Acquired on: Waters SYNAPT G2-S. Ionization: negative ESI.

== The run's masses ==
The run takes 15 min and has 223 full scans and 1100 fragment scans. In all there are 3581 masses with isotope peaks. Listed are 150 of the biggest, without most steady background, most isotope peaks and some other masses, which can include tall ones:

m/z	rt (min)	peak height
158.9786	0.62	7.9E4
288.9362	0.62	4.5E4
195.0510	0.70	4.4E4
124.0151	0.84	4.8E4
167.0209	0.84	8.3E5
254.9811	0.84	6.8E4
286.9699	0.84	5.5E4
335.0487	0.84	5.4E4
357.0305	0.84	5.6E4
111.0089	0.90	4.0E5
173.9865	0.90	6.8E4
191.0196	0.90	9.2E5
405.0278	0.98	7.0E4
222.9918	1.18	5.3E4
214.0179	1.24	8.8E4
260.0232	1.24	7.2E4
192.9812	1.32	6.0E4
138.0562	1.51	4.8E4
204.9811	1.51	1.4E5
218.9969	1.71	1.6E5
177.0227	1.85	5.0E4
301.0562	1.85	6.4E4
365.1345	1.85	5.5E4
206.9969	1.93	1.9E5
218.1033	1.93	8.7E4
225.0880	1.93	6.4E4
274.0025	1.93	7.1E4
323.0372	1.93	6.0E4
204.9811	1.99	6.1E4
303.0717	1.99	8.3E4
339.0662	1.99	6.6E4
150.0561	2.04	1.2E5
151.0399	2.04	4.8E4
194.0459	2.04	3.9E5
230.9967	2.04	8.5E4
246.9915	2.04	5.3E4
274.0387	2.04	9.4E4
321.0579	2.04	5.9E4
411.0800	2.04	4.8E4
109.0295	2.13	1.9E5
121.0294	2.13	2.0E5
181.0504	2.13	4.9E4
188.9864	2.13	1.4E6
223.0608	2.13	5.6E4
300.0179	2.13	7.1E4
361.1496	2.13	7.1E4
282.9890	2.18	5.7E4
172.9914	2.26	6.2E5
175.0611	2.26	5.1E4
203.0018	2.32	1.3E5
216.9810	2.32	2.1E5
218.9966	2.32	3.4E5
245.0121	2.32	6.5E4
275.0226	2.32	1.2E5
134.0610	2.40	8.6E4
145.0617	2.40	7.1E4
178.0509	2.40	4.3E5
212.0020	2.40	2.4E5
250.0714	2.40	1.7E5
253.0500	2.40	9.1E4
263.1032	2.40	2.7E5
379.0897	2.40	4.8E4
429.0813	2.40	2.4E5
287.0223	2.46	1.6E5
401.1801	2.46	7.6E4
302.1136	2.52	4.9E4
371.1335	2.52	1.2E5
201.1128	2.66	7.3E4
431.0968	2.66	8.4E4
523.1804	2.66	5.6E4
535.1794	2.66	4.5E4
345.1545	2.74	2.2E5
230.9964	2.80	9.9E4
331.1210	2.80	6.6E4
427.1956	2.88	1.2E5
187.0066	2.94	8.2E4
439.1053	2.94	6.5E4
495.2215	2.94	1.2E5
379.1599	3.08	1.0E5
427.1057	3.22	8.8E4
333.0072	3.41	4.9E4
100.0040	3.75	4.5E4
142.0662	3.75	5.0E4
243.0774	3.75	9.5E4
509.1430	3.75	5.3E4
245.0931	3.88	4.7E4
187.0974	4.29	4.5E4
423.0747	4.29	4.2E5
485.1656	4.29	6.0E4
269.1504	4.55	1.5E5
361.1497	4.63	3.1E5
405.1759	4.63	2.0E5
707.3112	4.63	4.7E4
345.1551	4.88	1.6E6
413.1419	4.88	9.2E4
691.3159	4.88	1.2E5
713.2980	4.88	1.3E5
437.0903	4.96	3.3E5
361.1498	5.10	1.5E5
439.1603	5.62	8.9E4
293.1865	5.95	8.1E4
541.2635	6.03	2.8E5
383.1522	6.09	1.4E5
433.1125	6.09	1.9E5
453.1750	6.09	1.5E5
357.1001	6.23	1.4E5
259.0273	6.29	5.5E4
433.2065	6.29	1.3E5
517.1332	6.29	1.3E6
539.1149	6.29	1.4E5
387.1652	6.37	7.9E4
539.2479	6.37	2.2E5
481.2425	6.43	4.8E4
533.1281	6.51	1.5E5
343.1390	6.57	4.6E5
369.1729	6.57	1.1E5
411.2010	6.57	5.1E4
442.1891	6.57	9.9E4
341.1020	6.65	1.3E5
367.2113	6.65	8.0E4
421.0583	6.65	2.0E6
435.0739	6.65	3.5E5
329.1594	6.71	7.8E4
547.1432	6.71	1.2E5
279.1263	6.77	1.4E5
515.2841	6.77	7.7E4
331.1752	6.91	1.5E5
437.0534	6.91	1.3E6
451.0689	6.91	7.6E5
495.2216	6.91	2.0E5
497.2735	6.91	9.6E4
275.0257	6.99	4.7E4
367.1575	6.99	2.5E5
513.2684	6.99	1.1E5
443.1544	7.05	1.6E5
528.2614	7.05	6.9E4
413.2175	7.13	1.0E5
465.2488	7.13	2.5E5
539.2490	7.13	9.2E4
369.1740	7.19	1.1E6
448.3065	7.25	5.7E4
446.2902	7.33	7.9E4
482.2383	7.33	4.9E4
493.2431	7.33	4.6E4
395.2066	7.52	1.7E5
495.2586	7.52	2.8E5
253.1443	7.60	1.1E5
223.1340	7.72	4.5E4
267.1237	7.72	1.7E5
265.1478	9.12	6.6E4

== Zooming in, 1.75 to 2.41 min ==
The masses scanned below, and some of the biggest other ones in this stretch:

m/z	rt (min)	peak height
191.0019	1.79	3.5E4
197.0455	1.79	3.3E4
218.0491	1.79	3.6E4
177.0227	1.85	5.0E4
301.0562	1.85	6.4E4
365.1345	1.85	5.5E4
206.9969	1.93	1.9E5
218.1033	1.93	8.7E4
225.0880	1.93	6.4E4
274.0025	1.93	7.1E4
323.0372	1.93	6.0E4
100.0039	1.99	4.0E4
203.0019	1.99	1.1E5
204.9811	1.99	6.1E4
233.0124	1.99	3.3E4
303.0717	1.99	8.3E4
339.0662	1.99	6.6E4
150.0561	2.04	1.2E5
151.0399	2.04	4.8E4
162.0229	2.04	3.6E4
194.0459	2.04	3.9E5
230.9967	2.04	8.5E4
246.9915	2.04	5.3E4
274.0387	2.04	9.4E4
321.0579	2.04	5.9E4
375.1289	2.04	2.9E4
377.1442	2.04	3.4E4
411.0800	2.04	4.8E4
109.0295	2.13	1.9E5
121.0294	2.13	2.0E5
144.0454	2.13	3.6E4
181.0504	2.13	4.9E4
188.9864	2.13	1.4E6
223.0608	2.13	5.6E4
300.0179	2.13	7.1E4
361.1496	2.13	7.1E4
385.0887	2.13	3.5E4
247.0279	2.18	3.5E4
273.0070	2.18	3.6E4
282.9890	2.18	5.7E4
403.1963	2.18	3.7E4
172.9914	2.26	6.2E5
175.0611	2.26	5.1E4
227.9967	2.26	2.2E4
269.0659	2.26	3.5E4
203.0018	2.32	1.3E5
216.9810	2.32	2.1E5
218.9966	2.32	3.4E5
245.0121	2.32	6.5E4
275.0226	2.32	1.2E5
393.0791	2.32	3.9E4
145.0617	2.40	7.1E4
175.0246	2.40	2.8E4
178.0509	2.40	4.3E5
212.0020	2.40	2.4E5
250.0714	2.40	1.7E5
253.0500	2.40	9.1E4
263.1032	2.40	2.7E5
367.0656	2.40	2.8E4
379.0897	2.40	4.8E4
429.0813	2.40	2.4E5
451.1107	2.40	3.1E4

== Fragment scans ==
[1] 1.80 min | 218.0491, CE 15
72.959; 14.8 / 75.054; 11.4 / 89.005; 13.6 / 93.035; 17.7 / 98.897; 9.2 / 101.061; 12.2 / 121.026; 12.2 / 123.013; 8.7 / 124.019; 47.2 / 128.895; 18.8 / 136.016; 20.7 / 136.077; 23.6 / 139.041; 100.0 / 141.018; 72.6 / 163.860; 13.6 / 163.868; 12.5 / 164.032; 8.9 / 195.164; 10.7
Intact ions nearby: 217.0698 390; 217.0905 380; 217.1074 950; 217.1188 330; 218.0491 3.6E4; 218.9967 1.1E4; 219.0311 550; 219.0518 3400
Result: Best ion formula, uncertain: C8H12NO4S-. Another ion of the same compound would help confirm this.

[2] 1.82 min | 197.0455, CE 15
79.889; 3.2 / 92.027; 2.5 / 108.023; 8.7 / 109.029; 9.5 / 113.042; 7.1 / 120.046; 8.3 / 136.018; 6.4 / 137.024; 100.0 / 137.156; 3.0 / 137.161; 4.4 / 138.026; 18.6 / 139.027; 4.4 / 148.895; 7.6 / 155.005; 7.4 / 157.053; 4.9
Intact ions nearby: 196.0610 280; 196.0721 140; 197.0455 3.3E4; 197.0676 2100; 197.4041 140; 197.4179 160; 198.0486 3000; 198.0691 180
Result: Composition C9H9O5-; not identified further. This scan alone may not settle the call.
Peak assignments: 137.024 C7H5O3- (loss of C2H4O2); 109.029 C6H5O2- (loss of C3H4O3)

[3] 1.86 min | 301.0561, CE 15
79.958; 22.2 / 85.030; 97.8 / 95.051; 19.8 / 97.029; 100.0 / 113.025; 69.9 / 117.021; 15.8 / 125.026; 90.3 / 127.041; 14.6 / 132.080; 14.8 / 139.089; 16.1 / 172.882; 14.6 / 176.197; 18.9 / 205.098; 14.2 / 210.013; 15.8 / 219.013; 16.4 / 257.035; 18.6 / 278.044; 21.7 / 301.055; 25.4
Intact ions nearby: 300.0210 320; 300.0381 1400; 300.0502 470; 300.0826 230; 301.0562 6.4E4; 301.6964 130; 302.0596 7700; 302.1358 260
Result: Best ion formula, uncertain: C12H13O9-.

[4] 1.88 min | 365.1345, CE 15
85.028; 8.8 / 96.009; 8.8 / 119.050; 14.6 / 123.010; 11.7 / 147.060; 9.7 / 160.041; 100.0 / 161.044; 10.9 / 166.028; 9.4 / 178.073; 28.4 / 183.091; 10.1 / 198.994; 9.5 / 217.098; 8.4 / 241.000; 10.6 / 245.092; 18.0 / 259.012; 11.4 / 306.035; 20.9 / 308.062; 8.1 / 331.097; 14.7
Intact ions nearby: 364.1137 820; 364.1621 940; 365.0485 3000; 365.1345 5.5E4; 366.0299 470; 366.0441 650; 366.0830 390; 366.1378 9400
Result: Likely Tryptophan 2-C-mannoside, NC(Cc1c(C2OC(CO)C(O)C(O)C2O)[nH]c2ccccc12)C(=O)O or a close isomer (C17H22N2O7, [M-H]-). This scan alone may not settle the call.
Structure candidates for C17H22N2O7 [M-H]-, most likely first: 0.07 Tryptophan 2-C-mannoside, NC(Cc1c(C2OC(CO)C(O)C(O)C2O)[nH]c2ccccc12)C(=O)O; 0.04 O=C(O)C1Cc2c([nH]c3ccccc23)C(C(O)C(O)C(O)C(O)CO)N1; 0.89 none of these
Peak assignments: 245.092 C13H13N2O3-; 217.098 C12H13N2O2-; 183.091 C12H11N2-; 178.073 C6H12NO5-; 160.041 C9H6NO2-; 119.050 C8H7O-; 96.009 C4H2NO2-; 85.028 C4H5O2-

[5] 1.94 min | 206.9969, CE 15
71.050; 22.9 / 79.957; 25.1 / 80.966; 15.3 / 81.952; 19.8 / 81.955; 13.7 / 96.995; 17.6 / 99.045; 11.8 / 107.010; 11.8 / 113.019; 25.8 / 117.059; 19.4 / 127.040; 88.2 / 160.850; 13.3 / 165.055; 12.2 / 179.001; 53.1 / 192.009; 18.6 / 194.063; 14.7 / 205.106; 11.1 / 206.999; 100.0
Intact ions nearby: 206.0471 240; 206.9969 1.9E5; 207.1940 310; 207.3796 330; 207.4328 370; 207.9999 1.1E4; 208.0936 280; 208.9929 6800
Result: Best ion formula, uncertain: C6H7O6S-.

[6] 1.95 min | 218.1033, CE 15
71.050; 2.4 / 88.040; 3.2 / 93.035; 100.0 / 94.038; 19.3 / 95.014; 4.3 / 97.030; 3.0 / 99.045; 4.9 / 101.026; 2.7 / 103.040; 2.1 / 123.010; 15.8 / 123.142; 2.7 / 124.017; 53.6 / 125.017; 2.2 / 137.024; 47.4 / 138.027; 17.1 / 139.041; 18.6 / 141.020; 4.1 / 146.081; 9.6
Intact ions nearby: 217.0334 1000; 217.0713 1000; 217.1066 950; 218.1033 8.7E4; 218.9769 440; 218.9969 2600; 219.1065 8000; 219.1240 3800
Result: Likely pantothenic acid, CC(C)(CO)C(O)C(=O)NCCC(=O)O (C9H17NO5, [M-H]-).
Structure candidates for C9H17NO5 [M-H]-, most likely first: 0.72 pantothenic acid, CC(C)(CO)C(O)C(=O)NCCC(=O)O; 0.28 none of these
Peak assignments: 146.081 C6H12NO3- (loss of C3H4O2); 141.020 C6H5O4-; 139.041 C7H7O3-; 137.024 C7H5O3-; 99.045 C5H7O2-; 95.014 C5H3O2-; 93.035 C6H5O-

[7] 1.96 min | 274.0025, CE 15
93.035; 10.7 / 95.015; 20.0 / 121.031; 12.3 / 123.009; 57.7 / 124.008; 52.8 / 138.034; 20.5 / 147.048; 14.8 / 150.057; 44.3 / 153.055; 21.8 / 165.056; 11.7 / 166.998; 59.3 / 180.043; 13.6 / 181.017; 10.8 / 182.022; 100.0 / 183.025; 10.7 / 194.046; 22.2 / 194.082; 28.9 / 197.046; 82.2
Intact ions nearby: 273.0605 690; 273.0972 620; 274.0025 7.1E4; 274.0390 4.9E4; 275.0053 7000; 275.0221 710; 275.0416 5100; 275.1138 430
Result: Tentatively 4-Hydroxyhippuric acid sulfate, O=C(O)CNC(=O)c1cccc(OS(=O)(=O)O)c1 or a related isomer (C9H9NO7S, [M-H]-).
Peak assignments: 194.046 C9H8NO4- (loss of SO3); 150.057 C8H8NO2-; 121.031 C7H5O2-; 95.015 C5H3O2-; 93.035 C6H5O-

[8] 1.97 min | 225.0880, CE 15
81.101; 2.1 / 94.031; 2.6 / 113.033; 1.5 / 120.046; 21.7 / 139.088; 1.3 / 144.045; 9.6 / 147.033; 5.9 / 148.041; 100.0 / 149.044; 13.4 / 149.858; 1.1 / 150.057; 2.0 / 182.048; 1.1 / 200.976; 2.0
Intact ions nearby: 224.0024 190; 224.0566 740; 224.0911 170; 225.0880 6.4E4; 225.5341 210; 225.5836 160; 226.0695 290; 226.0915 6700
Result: Formula C10H14N2O4 ([M-H]-), rings plus double bonds: 5. No structure assigned.
Peak assignments: 148.041 C8H6NO2- (loss of C2H7NO2); 144.045 C9H6NO-; 120.046 C7H6NO-

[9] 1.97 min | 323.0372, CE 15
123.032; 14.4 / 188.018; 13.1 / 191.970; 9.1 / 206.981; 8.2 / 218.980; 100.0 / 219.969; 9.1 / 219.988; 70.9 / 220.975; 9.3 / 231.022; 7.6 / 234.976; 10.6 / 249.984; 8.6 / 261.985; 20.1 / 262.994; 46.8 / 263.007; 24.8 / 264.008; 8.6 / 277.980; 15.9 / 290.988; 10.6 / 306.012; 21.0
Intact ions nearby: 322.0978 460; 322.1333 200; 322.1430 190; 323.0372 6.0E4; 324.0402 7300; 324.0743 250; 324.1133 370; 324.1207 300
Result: Precursor loses NH3 to 306.012, C2H7N to 277.980.

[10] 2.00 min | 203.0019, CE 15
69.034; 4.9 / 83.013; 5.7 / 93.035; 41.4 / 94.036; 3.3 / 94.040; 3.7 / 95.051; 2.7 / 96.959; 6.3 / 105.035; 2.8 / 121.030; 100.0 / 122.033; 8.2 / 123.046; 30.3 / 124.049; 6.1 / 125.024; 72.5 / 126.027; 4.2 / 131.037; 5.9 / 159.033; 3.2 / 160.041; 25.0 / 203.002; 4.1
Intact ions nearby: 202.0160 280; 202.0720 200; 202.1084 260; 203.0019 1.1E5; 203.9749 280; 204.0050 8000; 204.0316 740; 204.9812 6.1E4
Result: C7H7O5S-; most likely C7H8O5S as [M-H]-. No structure assigned.
Peak assignments: 203.002 C7H7O5S- (precursor); 125.024 C6H5O3- (loss of CH2O2S); 123.046 C7H7O2- (loss of SO3); 121.030 C7H5O2- (loss of H2O3S); 96.959 HO4S-; 93.035 C6H5O-; 83.013 C4H3O2-; 69.034 C4H5O-

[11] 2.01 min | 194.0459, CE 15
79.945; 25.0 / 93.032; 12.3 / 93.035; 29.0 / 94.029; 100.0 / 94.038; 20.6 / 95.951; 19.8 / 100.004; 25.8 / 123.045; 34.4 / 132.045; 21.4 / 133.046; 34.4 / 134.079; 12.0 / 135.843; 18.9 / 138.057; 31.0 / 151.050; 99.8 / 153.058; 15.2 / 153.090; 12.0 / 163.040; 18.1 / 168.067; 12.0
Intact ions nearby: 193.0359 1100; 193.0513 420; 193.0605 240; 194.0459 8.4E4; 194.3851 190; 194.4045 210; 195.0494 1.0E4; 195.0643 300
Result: Composition C9H8NO4-; not identified further. Another ion of the same compound would help confirm this. Much of the strong signal is not assigned to this ion.

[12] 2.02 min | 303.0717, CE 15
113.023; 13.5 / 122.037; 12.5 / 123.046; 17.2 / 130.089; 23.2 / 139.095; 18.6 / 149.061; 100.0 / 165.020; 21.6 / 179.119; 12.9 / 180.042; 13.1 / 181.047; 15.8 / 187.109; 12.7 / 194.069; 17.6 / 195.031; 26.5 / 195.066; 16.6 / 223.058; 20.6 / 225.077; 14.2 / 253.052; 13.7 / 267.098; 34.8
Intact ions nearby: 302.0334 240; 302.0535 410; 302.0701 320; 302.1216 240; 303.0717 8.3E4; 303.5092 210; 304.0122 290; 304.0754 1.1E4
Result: Best ion formula, uncertain: C12H15O9-. This scan alone may not settle the call.
Peak assignments: 225.077 C11H13O5- (loss of CH2O4); 195.066 C10H11O4-; 195.031 C9H7O5-; 165.020 C8H5O4-; 149.061 C9H9O2-; 123.046 C7H7O2-

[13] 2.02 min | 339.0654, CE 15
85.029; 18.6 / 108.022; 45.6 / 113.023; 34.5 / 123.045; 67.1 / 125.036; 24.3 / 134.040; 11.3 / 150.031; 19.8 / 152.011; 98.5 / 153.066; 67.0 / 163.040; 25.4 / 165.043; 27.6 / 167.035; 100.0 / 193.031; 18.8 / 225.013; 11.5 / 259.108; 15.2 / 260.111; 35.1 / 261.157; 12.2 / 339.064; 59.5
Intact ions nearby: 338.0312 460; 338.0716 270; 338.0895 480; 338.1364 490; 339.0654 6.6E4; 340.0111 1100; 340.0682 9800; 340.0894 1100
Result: Precursor loses SO3 to 259.108. Ranked ion formulas (unconfirmed): C14H15N2O6S-, score 0.64. The first would be C14H16N2O6S as [M-H]-. Under C14H15N2O6S-: fragments: 259.108 C14H15N2O3-, 167.035 C8H7O4-, 163.040 C9H7O3-, 153.066 C7H9N2O2-, 125.036 C5H5N2O2-, 123.045 C7H7O2-, 113.023 C5H5O3-, 85.029 C4H5O2-.

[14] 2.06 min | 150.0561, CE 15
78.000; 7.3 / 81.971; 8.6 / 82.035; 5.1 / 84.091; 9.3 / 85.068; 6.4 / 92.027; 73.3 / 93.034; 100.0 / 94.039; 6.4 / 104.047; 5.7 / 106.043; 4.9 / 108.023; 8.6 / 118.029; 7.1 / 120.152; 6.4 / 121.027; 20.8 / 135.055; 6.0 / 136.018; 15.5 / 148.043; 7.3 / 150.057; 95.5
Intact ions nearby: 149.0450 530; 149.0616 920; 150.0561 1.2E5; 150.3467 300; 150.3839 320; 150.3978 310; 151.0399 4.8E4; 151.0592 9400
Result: C8H8NO2-; most likely C8H9NO2 as [M-H]-. No structure assigned.
Peak assignments: 150.057 C8H8NO2- (precursor); 118.029 C7H4NO- (loss of CH4O); 93.034 C6H5O- (loss of C2H3NO); 78.000 C4NO- (loss of C4H8O)

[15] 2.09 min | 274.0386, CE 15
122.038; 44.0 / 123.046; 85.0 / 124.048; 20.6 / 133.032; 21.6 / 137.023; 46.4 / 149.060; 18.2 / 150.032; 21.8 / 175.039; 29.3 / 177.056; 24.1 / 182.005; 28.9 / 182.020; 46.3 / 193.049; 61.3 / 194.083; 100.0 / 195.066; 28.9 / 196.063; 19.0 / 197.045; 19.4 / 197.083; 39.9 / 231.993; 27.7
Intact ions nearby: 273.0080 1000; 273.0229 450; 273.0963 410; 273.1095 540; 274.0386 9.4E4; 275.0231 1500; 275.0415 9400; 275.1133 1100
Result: Best ion formula, uncertain: C10H12NO6S-.
Peak assignments: 231.993 C7H6NO6S- (loss of C3H6); 197.045 C9H9O5- (loss of CH3NOS); 196.063 C9H10NO4- (loss of CH2O2S); 195.066 C10H11O4- (loss of HNO2S); 194.083 C10H12NO3- (loss of SO3); 193.049 C10H9O4- (loss of H3NO2S); 177.056 C10H9O3- (loss of H3NO3S); 175.039 C10H7O3-; 149.060 C9H9O2-; 137.023 C7H5O3-; 123.046 C7H7O2-

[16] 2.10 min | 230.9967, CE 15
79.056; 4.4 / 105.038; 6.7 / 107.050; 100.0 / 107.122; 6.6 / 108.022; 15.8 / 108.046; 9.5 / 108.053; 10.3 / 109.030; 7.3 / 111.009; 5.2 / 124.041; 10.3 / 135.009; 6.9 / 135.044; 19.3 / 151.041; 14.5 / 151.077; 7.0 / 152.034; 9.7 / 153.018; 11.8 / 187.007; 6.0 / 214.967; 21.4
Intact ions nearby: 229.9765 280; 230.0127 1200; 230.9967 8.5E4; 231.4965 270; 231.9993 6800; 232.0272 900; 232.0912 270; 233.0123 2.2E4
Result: C8H7O6S-; most likely C8H8O6S as [M-H]-. No structure assigned.
Peak assignments: 187.007 C7H7O4S- (loss of CO2); 153.018 C7H5O4- (loss of CH2O2S); 151.041 C8H7O3- (loss of SO3); 135.044 C8H7O2- (loss of O4S); 111.009 C5H3O3-; 109.030 C6H5O2-; 107.050 C7H7O-; 79.056 C6H7-

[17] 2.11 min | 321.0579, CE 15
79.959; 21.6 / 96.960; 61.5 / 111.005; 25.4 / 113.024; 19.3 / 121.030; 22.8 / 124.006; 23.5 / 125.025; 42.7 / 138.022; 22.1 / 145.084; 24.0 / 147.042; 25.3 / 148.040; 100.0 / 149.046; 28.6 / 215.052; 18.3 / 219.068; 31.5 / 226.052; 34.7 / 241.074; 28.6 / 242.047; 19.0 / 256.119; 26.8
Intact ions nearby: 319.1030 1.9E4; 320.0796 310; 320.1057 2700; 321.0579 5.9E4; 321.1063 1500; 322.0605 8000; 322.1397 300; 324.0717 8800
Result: No annotation.

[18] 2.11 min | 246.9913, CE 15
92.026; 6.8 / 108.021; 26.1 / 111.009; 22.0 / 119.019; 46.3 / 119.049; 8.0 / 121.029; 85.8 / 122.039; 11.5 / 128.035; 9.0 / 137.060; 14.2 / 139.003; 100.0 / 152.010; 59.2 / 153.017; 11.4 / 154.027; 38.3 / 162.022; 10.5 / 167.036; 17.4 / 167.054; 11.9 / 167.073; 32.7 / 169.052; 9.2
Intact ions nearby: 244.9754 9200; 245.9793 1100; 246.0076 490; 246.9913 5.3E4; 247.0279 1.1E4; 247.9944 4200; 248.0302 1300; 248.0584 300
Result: Best ion formula, uncertain: C8H7O7S-.
Structure candidates for C8H8O7S [M-H]-, most likely first: 0.10 vanillic acid sulfateacid lactone, COc1cc(C(=O)O)ccc1OS(=O)(=O)O; 0.06 4-methoxy-3-(sulfooxy)benzoic acid, COc1ccc(C(=O)O)cc1OS(=O)(=O)O; 0.84 none of these
Peak assignments: 167.036 C8H7O4- (loss of SO3); 121.029 C7H5O2-; 111.009 C5H3O3-

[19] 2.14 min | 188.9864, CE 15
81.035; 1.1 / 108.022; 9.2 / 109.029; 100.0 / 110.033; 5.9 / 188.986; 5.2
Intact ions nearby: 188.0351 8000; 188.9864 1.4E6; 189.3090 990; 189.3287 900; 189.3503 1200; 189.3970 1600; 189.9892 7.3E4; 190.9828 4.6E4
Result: C6H5O5S-; most likely C6H6O5S as [M-H]-. No structure assigned. Class: Organic sulfuric acids and derivatives.
Structure candidates for C6H6O5S [M-H]-, most likely first: 0.46 Pyrocatechol sulfate, O=S(=O)(O)Oc1ccccc1O; 0.54 none of these
Peak assignments: 188.986 C6H5O5S- (precursor); 109.029 C6H5O2- (loss of SO3)

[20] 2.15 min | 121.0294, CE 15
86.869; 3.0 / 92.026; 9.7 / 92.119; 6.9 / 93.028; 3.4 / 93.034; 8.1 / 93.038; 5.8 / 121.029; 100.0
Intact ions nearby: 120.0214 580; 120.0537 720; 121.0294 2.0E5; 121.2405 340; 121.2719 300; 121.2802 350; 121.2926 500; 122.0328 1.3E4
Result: C7H5O2-; most likely C7H6O2 as [M-H]-. No structure assigned.

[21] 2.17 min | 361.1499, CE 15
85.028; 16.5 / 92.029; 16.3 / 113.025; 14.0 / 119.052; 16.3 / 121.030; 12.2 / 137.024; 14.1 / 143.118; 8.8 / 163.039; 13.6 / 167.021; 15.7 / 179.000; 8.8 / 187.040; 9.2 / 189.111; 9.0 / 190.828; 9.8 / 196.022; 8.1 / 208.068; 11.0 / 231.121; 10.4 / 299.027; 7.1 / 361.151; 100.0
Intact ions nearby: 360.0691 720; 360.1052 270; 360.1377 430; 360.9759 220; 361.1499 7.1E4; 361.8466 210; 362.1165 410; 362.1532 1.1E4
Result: Best ion formula, uncertain: C16H25O9-.

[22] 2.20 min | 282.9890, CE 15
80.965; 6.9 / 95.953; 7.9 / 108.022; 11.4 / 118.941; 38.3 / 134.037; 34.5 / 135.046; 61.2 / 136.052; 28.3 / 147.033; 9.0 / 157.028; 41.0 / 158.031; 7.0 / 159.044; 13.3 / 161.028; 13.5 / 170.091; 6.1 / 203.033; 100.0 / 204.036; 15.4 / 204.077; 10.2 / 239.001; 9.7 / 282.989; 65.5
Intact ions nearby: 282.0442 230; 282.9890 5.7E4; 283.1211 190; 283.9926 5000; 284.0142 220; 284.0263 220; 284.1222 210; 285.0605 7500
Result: C9H8NaO7S-; most likely C9H10O7S as [M+Na-2H]-. No structure assigned. Another ion of the same compound would help confirm this.
Peak assignments: 282.989 C9H8NaO7S- (precursor); 239.001 C8H8NaO5S- (loss of CO2); 203.033 C9H8NaO4- (loss of SO3); 159.044 C8H8NaO2-; 157.028 C8H6NaO2-; 135.046 C8H7O2-; 80.965 HO3S-

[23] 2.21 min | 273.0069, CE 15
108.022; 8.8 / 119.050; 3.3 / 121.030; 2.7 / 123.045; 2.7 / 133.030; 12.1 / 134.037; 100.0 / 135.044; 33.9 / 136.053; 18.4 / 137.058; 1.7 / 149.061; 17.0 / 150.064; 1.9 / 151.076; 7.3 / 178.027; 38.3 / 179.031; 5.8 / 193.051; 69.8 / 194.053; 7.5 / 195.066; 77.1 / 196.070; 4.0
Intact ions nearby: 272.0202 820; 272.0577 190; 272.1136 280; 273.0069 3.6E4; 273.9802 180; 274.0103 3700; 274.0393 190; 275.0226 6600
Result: C10H9O7S-; most likely C10H10O7S as [M-H]-. No structure assigned. Class: Cinnamic acids and derivatives.
Structure candidates for C10H10O7S [M-H]-, most likely first: 0.34 ferulic acid 4-sulfate, COc1cc(C=CC(=O)O)ccc1OS(=O)(=O)O; 0.05 Isoferulic acid 3-sulfate, COc1ccc(C=CC(=O)O)cc1OS(=O)(=O)O; 0.05 COc1ccc(C=CC(=O)O)c(OS(=O)(=O)O)c1 (in silico); 0.56 none of these
Peak assignments: 193.051 C10H9O4- (loss of SO3); 149.061 C9H9O2-; 135.044 C8H7O2-; 133.030 C8H5O2-

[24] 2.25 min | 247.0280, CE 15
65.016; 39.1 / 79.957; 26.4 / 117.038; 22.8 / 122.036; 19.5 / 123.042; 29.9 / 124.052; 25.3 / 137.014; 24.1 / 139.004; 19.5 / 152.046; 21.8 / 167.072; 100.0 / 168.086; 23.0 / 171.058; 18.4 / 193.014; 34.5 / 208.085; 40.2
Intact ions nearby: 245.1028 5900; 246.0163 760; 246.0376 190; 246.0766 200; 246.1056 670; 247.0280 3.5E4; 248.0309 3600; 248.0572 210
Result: Best ion formula, uncertain: C9H11O6S-.
Structure candidates for C9H12O6S [M-H]-, most likely first: 0.07 Homovanillyl alcohol sulfate, COc1cc(CCO)ccc1OS(=O)(=O)O; 0.04 COCc1ccc(OS(=O)(=O)O)c(OC)c1 (in silico); 0.89 none of these
Peak assignments: 193.014 C9H5O5-; 167.072 C9H11O3- (loss of SO3); 117.038 C5H9OS-

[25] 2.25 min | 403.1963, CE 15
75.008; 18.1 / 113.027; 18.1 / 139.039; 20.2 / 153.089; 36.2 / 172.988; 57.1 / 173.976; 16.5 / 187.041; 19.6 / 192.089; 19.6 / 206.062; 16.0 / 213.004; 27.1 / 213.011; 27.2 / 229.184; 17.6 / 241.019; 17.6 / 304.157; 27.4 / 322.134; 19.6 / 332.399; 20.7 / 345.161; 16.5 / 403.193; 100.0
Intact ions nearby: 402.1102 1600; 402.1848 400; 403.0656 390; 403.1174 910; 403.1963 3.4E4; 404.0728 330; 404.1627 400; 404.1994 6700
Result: No confident match or formula.

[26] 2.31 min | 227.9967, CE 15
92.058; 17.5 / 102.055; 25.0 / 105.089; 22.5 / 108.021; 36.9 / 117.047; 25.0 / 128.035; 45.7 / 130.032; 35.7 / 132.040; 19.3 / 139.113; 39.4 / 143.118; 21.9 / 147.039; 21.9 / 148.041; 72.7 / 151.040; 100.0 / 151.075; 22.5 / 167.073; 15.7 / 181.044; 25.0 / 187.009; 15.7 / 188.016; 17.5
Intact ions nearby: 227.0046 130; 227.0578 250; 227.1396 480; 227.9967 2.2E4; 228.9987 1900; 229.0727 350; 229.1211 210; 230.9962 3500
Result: Composition C8H6NO5S-; not identified further. This scan alone may not settle the call. Much of the strong signal is not assigned to this ion.

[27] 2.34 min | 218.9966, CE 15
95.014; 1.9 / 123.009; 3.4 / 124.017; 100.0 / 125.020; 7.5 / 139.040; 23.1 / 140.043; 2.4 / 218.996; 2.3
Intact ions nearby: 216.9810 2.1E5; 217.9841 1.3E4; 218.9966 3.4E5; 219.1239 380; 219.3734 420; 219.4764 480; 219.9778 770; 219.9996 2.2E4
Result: Composition C7H7O6S-; not identified further. Class: Organic sulfuric acids and derivatives.
Peak assignments: 218.996 C7H7O6S- (precursor); 139.040 C7H7O3- (loss of SO3)

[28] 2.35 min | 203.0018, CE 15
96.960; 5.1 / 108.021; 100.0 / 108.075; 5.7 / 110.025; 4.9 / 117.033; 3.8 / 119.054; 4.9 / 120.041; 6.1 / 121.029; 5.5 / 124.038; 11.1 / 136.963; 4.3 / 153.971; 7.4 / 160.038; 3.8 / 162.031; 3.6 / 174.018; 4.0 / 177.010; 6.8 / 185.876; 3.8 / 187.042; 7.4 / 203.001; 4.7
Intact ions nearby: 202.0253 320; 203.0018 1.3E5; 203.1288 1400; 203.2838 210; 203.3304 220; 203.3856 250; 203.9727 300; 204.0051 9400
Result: C7H7O5S-; most likely C7H8O5S as [M-H]-. No structure assigned.
Structure candidates for C7H8O5S [M-H]-, most likely first: 0.11 2-Methoxyphenol sulfate, COc1ccccc1OS(=O)(=O)O; 0.89 none of these
Peak assignments: 203.001 C7H7O5S- (precursor); 121.029 C7H5O2- (loss of H2O3S); 96.960 HO4S-

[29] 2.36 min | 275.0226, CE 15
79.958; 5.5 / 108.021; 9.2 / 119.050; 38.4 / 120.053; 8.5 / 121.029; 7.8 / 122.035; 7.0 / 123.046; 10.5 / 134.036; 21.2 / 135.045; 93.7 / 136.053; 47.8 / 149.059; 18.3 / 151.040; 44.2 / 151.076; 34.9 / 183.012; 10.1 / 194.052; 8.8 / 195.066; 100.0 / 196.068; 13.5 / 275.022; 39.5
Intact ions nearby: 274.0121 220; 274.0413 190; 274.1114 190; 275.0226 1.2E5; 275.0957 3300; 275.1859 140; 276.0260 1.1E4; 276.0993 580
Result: Tentatively Dihydro-ferulic acid sulfate, COc1cc(CCC(=O)O)ccc1OS(=O)(=O)O or a related isomer (C10H12O7S, [M-H]-). Class: Phenylpropanoic acids.
Structure candidates for C10H12O7S [M-H]-, most likely first: 0.23 Dihydro-ferulic acid sulfate, COc1cc(CCC(=O)O)ccc1OS(=O)(=O)O; 0.09 COc1ccc(CCC(=O)O)cc1OS(=O)(=O)O; 0.68 none of these
Peak assignments: 275.022 C10H11O7S- (precursor); 195.066 C10H11O4- (loss of SO3); 183.012 C8H7O3S- (loss of C2H4O4); 151.076 C9H11O2-; 151.040 C8H7O3-; 135.045 C8H7O2-; 123.046 C7H7O2-; 121.029 C7H5O2-; 119.050 C8H7O-

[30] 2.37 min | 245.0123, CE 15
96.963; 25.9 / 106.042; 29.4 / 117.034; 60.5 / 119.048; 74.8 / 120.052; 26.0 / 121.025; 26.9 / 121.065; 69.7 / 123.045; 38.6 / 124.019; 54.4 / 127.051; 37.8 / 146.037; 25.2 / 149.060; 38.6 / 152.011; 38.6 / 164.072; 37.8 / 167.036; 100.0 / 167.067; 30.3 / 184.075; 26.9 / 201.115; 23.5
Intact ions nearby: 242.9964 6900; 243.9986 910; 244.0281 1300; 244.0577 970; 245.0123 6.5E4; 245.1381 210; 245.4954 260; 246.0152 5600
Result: Best ion formula, uncertain: C9H9O6S-.

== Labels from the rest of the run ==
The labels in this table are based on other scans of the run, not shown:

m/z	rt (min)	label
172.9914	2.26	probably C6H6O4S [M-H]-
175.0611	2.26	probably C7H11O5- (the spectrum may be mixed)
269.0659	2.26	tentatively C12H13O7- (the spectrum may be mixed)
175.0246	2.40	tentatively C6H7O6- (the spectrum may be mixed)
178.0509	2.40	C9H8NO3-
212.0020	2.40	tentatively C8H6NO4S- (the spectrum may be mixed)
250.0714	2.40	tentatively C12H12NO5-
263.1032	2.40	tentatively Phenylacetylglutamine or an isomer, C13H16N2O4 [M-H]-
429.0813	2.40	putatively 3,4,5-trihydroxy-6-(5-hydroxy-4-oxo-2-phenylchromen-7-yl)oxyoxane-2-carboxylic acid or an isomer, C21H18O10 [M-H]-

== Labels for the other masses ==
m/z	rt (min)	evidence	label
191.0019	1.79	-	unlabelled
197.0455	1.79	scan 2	probably C9H9O5-
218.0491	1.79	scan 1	tentatively C8H12NO4S-
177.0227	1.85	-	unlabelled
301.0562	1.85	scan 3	tentatively C12H13O9-
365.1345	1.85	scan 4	likely Tryptophan 2-C-mannoside or an isomer, C17H22N2O7 [M-H]-
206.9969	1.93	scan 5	tentatively C6H7O6S-
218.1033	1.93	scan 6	likely pantothenic acid, C9H17NO5 [M-H]-
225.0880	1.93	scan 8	probably C10H14N2O4 [M-H]-
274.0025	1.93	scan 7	tentatively 4-Hydroxyhippuric acid sulfate or an isomer, C9H9NO7S [M-H]-
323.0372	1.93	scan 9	unlabelled
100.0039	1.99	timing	probably an in-source fragment of the molecule that gives 194.0459 (C9H8NO4-)
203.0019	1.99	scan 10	probably C7H8O5S [M-H]-
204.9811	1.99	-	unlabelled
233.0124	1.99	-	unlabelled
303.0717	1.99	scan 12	tentatively C12H15O9-
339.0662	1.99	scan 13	unlabelled
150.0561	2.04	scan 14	probably C8H9NO2 [M-H]-
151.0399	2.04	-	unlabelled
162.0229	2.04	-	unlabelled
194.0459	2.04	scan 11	probably C9H8NO4- (the spectrum may be mixed)
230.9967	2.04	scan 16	probably C8H8O6S [M-H]-
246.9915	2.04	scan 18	tentatively C8H7O7S-
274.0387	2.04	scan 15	tentatively C10H12NO6S-
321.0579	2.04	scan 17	unlabelled
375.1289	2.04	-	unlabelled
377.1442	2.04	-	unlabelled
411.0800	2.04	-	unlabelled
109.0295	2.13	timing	probably an in-source fragment of the molecule that gives 188.9864 (C6H6O5S)
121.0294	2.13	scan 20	probably C7H6O2 [M-H]-
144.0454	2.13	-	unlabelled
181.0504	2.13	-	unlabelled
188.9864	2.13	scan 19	probably C6H6O5S [M-H]-
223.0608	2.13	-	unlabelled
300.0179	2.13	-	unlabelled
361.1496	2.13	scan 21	tentatively C16H25O9-
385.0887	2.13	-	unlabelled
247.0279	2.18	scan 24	tentatively C9H11O6S-
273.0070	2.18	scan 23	probably C10H10O7S [M-H]-
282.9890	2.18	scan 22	probably C9H10O7S [M+Na-2H]-
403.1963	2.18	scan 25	unlabelled
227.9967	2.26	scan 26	probably C8H6NO5S- (the spectrum may be mixed)
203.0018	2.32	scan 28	probably C7H8O5S [M-H]-
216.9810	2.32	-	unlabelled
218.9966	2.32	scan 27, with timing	probably [M+HCOO]- of the molecule that gives 172.9914 (C6H6O4S)
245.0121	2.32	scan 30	tentatively C9H9O6S-
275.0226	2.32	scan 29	tentatively Dihydro-ferulic acid sulfate or an isomer, C10H12O7S [M-H]-
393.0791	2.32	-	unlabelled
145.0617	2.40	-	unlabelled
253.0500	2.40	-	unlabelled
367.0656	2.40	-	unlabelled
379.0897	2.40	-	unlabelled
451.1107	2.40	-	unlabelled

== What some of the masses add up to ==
- At 2.13 min, 2 masses probably come from one molecule, C6H6O5S: 188.9864 [M-H]- and 109.0295 fragment.
- At 2.26 min, 2 masses probably come from one molecule, C6H6O4S: 172.9914 [M-H]- and 218.9966 [M+HCOO]-.